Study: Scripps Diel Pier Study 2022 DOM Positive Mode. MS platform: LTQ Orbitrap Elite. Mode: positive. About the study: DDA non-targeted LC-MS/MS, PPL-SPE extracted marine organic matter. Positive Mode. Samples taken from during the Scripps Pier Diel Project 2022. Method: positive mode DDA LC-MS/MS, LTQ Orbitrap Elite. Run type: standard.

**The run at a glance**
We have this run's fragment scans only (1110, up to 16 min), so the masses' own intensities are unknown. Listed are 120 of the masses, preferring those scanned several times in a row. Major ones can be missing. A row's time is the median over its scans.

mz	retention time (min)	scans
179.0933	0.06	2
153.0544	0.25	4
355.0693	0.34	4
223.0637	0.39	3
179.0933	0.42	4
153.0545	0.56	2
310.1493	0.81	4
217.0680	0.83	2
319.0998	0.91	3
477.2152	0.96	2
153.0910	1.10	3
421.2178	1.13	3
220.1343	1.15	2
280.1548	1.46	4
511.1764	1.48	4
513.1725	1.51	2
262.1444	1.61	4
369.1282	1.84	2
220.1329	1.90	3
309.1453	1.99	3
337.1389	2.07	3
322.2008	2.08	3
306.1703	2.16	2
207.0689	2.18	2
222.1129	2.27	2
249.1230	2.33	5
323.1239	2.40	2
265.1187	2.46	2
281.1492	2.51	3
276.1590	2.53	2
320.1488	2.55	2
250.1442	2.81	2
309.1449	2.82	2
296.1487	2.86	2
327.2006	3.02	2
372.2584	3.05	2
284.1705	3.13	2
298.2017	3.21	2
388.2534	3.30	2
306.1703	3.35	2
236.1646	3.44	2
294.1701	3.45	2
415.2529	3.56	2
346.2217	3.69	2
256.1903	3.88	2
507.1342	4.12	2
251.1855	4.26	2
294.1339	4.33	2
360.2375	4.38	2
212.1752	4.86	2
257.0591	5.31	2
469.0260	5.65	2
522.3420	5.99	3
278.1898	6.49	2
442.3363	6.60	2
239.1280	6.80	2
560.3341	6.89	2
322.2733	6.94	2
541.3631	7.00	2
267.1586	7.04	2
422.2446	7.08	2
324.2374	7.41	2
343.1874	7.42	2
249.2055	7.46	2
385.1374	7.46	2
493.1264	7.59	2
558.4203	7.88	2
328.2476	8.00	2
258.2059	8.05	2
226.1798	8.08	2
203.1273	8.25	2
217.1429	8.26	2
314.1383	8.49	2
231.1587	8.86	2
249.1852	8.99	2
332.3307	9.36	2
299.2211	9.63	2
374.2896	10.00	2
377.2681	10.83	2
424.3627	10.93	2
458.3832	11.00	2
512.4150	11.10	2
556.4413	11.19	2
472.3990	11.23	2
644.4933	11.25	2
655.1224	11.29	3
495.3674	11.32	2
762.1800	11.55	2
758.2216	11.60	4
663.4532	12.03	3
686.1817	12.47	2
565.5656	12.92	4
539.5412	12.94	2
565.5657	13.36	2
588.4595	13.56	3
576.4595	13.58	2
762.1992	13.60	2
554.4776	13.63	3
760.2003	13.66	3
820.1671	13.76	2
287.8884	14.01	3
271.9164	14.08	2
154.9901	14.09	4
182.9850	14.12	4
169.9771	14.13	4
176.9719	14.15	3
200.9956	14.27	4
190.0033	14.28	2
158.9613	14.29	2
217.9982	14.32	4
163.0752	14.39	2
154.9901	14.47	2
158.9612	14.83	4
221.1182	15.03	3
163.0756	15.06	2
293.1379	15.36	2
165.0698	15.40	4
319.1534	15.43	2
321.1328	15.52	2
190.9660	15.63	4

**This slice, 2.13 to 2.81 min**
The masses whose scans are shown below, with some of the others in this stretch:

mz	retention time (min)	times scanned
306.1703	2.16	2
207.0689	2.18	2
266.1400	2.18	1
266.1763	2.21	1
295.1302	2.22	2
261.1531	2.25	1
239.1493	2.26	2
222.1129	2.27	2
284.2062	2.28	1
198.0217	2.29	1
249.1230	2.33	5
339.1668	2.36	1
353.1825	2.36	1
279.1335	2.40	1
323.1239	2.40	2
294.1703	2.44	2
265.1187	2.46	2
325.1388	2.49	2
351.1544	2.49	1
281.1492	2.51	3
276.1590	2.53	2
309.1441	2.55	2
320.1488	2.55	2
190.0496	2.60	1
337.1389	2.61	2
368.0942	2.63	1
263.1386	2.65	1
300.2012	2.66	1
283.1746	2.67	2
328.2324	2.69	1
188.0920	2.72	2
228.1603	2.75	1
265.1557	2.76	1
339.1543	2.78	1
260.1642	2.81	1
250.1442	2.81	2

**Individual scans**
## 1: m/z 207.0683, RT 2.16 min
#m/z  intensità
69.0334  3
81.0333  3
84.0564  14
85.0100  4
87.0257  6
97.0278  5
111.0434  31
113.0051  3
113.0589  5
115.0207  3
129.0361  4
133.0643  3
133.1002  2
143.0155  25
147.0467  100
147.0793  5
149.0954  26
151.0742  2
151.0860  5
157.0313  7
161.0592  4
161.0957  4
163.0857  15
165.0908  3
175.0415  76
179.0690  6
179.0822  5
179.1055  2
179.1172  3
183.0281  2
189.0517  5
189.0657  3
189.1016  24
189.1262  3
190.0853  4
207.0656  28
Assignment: Ion C8H15O4S+, likely [M+H]+ of C8H14O4S; structure open.
Assigned peaks: 87.0257: C4H7S+ | 97.0278: C5H5O2+ | 111.0434: C6H7O2+ | 113.0589: C6H9O2+ loss of C2H6O2S | 143.0155: C6H7O2S+ | 147.0467: C6H11O2S+ loss of C2H4O2 | 157.0313: C7H9O2S+ | 175.0415: C7H11O3S+ loss of CH4O | 207.0656: precursor

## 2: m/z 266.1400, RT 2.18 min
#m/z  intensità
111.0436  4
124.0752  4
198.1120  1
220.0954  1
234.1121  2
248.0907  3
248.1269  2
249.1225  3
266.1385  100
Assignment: The ion is C14H20NO4+.
Assigned peaks: 111.0436: C6H7O2+ | 124.0752: C7H10NO+ | 198.1120: C10H16NO3+ loss of C4H4O | 220.0954: C12H14NO3+ loss of C2H6O | 234.1121: C13H16NO3+ loss of CH4O | 248.1269: C14H18NO3+ loss of H2O | 266.1385: precursor

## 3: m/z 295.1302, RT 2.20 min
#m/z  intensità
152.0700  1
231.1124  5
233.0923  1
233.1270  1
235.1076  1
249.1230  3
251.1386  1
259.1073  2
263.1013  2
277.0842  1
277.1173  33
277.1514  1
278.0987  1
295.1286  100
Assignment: The ion is C14H19N2O5+.
Assigned peaks: 231.1124: C13H15N2O2+ loss of CH2O2 + H2O | 249.1230: C13H17N2O3+ loss of CH2O2 | 259.1073: C14H15N2O3+ loss of 2 H2O | 263.1013: C13H15N2O4+ loss of CH4O | 277.1173: C14H17N2O4+ loss of H2O | 295.1286: precursor

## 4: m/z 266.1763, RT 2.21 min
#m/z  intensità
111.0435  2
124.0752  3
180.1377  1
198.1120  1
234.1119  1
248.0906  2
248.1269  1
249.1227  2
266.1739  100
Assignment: The ion is C15H24NO3+.
Assigned peaks: 111.0435: C6H7O2+ | 124.0752: C7H10NO+ | 180.1377: C11H18NO+ loss of C4H6O2 | 198.1120: C10H16NO3+ loss of C5H8 | 266.1739: precursor

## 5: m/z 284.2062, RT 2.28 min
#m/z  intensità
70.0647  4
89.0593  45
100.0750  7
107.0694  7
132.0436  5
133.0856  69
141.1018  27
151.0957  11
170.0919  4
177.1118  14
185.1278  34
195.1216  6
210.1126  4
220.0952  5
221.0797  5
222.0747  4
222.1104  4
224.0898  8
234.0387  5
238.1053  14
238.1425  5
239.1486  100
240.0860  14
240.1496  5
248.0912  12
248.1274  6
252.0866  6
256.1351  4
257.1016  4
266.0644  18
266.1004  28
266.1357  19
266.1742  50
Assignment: Ion C12H30NO6+, likely [M+NH4]+ of C12H26O6; structure open.

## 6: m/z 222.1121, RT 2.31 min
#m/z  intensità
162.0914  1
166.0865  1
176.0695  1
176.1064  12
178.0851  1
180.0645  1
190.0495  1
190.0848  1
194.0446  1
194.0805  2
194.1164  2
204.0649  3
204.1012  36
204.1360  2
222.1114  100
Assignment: Ion C12H16NO3+, likely [M+H]+ of C12H15NO3; structure open.
Assigned peaks: 176.1064: C11H14NO+ loss of CH2O2 | 190.0848: C11H12NO2+ loss of CH4O | 194.0805: C10H12NO3+ loss of C2H4 | 194.1164: C11H16NO2+ loss of CO | 204.1012: C12H14NO2+ loss of H2O | 222.1114: precursor

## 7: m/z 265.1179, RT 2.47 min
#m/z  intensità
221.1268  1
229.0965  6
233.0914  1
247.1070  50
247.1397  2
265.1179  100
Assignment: Ion C13H17N2O4+, likely [M+H]+ of C13H16N2O4; structure open.
Assigned peaks: 229.0965: C13H13N2O2+ loss of 2 H2O | 247.1070: C13H15N2O3+ loss of H2O | 265.1179: precursor

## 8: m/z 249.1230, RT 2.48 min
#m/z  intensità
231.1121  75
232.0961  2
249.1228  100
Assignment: The ion is C13H17N2O3+.
Assigned peaks: 231.1121: C13H15N2O2+ loss of H2O | 249.1228: precursor

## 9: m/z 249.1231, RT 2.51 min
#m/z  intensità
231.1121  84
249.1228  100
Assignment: The ion is C13H17N2O3+.
Assigned peaks: 231.1121: C13H15N2O2+ loss of H2O | 249.1228: precursor

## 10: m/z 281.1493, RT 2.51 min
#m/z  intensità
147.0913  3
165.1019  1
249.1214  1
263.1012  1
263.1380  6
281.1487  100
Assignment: Ion formula probably C14H21N2O4+.
Assigned peaks: 147.0913: C9H11N2+ | 165.1019: C9H13N2O+ | 249.1214: C13H17N2O3+ loss of CH4O | 263.1380: C14H19N2O3+ loss of H2O | 281.1487: precursor

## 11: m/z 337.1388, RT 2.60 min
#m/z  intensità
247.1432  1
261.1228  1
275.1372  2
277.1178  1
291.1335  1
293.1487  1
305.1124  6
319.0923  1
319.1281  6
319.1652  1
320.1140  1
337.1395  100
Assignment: Ion formula probably C16H21N2O6+.
Assigned peaks: 247.1432: C14H19N2O2+ loss of C2H2O4 | 261.1228: C14H17N2O3+ loss of C2H4O3 | 275.1372: C15H19N2O3+ loss of CH2O3 | 277.1178: C14H17N2O4+ loss of C2H4O2 | 291.1335: C15H19N2O4+ loss of CH2O2 | 293.1487: C15H21N2O4+ loss of CO2 | 305.1124: C15H17N2O5+ loss of CH4O | 319.1281: C16H19N2O5+ loss of H2O | 337.1395: precursor

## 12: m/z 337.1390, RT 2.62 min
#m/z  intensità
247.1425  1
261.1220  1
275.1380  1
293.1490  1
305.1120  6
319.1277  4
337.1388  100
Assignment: Ion formula probably C16H21N2O6+. A better scan would help confirm this.
Assigned peaks: 247.1425: C14H19N2O2+ loss of C2H2O4 | 261.1220: C14H17N2O3+ loss of C2H4O3 | 275.1380: C15H19N2O3+ loss of CH2O3 | 293.1490: C15H21N2O4+ loss of CO2 | 305.1120: C15H17N2O5+ loss of CH4O | 319.1277: C16H19N2O5+ loss of H2O | 337.1388: precursor

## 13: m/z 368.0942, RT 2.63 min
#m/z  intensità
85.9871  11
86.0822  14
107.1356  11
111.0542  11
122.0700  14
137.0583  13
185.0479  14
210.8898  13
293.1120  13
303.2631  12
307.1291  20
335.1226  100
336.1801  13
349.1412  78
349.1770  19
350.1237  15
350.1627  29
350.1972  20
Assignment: By mass alone: 122.0700 C6H8N3+, 111.0542 C5H7N2O+.

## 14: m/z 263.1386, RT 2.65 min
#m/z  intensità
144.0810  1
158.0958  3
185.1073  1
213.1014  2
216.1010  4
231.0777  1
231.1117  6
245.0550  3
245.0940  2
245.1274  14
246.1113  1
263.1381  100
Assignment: Ion C14H19N2O3+, likely [M+H]+ of C14H18N2O3; structure open.
Assigned peaks: 158.0958: C11H12N+ | 185.1073: C12H13N2+ loss of C2H6O3 | 213.1014: C13H13N2O+ | 216.1010: C13H14NO2+ loss of CH5NO | 231.1117: C13H15N2O2+ loss of CH4O | 245.1274: C14H17N2O2+ loss of H2O | 263.1381: precursor

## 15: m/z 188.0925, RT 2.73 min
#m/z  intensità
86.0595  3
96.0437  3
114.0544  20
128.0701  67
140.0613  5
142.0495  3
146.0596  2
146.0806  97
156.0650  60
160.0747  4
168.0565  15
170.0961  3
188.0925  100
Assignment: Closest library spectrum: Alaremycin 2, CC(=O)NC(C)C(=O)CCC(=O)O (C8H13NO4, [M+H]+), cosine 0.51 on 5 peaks; too weak to name it. Neutral losses: CH4O to 156.0650, C2H2O to 146.0806, C2H4O2 to 128.0701. By mass alone: 156.0650 C7H10NO3+, 146.0806 C6H12NO3+, 128.0701 C6H10NO2+, 114.0544 C5H8NO2+.

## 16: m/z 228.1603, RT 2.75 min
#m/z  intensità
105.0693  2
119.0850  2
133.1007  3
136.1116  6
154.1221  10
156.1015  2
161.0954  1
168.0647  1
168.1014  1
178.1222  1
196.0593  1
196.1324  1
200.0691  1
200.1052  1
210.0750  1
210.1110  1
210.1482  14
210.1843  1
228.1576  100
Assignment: Ion C12H22NO3+, likely [M+H]+ of C12H21NO3; structure open.
Assigned peaks: 105.0693: C8H9+ | 119.0850: C9H11+ | 133.1007: C10H13+ | 136.1116: C9H14N+ loss of C3H8O3 | 154.1221: C9H16NO+ loss of C3H6O2 | 156.1015: C8H14NO2+ loss of C4H8O | 161.0954: C11H13O+ | 178.1222: C11H16NO+ | 210.1482: C12H20NO2+ loss of H2O | 228.1576: precursor

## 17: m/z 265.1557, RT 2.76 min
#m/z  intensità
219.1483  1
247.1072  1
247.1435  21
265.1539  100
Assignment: Ion C14H21N2O3+, likely [M+H]+ of C14H20N2O3; structure open.
Assigned peaks: 247.1435: C14H19N2O2+ loss of H2O | 265.1539: precursor

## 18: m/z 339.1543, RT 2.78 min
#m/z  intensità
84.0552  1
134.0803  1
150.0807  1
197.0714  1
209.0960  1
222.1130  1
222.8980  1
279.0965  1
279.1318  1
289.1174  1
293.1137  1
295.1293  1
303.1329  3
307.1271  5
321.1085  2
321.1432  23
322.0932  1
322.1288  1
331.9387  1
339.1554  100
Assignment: Ion formula probably C16H23N2O6+.
Assigned peaks: 279.0965: C13H15N2O5+ loss of C3H8O | 279.1318: C14H19N2O4+ loss of C2H4O2 | 303.1329: C16H19N2O4+ loss of 2 H2O | 307.1271: C15H19N2O5+ loss of CH4O | 321.1432: C16H21N2O5+ loss of H2O | 339.1554: precursor

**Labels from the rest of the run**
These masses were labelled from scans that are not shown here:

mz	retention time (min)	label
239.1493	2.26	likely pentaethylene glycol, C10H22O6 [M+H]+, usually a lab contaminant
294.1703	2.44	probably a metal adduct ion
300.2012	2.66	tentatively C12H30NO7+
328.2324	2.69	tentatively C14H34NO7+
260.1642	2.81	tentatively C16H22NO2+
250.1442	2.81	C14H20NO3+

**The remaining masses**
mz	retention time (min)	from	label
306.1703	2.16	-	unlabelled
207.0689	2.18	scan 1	probably C8H14O4S [M+H]+
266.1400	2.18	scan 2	C14H20NO4+
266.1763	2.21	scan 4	C15H24NO3+
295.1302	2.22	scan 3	C14H19N2O5+
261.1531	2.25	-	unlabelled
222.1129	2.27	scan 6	probably C12H15NO3 [M+H]+
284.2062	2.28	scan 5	probably C12H26O6 [M+NH4]+
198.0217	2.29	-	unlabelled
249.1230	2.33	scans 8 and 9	C13H17N2O3+
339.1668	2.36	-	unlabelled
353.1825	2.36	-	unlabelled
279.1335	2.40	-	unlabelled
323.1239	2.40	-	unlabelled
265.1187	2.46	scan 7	probably C13H16N2O4 [M+H]+
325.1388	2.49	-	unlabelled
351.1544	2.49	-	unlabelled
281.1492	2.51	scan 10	tentatively C14H21N2O4+
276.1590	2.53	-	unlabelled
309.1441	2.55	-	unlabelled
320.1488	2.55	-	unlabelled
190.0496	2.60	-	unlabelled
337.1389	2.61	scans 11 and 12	tentatively C16H21N2O6+
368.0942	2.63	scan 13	unlabelled
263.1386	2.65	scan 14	probably C14H18N2O3 [M+H]+
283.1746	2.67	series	likely a PEG-type polymer or detergent, in a series 44.026 Da apart in neutral mass
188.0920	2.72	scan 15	unlabelled
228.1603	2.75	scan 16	probably C12H21NO3 [M+H]+
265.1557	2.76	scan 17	probably C14H20N2O3 [M+H]+
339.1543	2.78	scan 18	tentatively C16H23N2O6+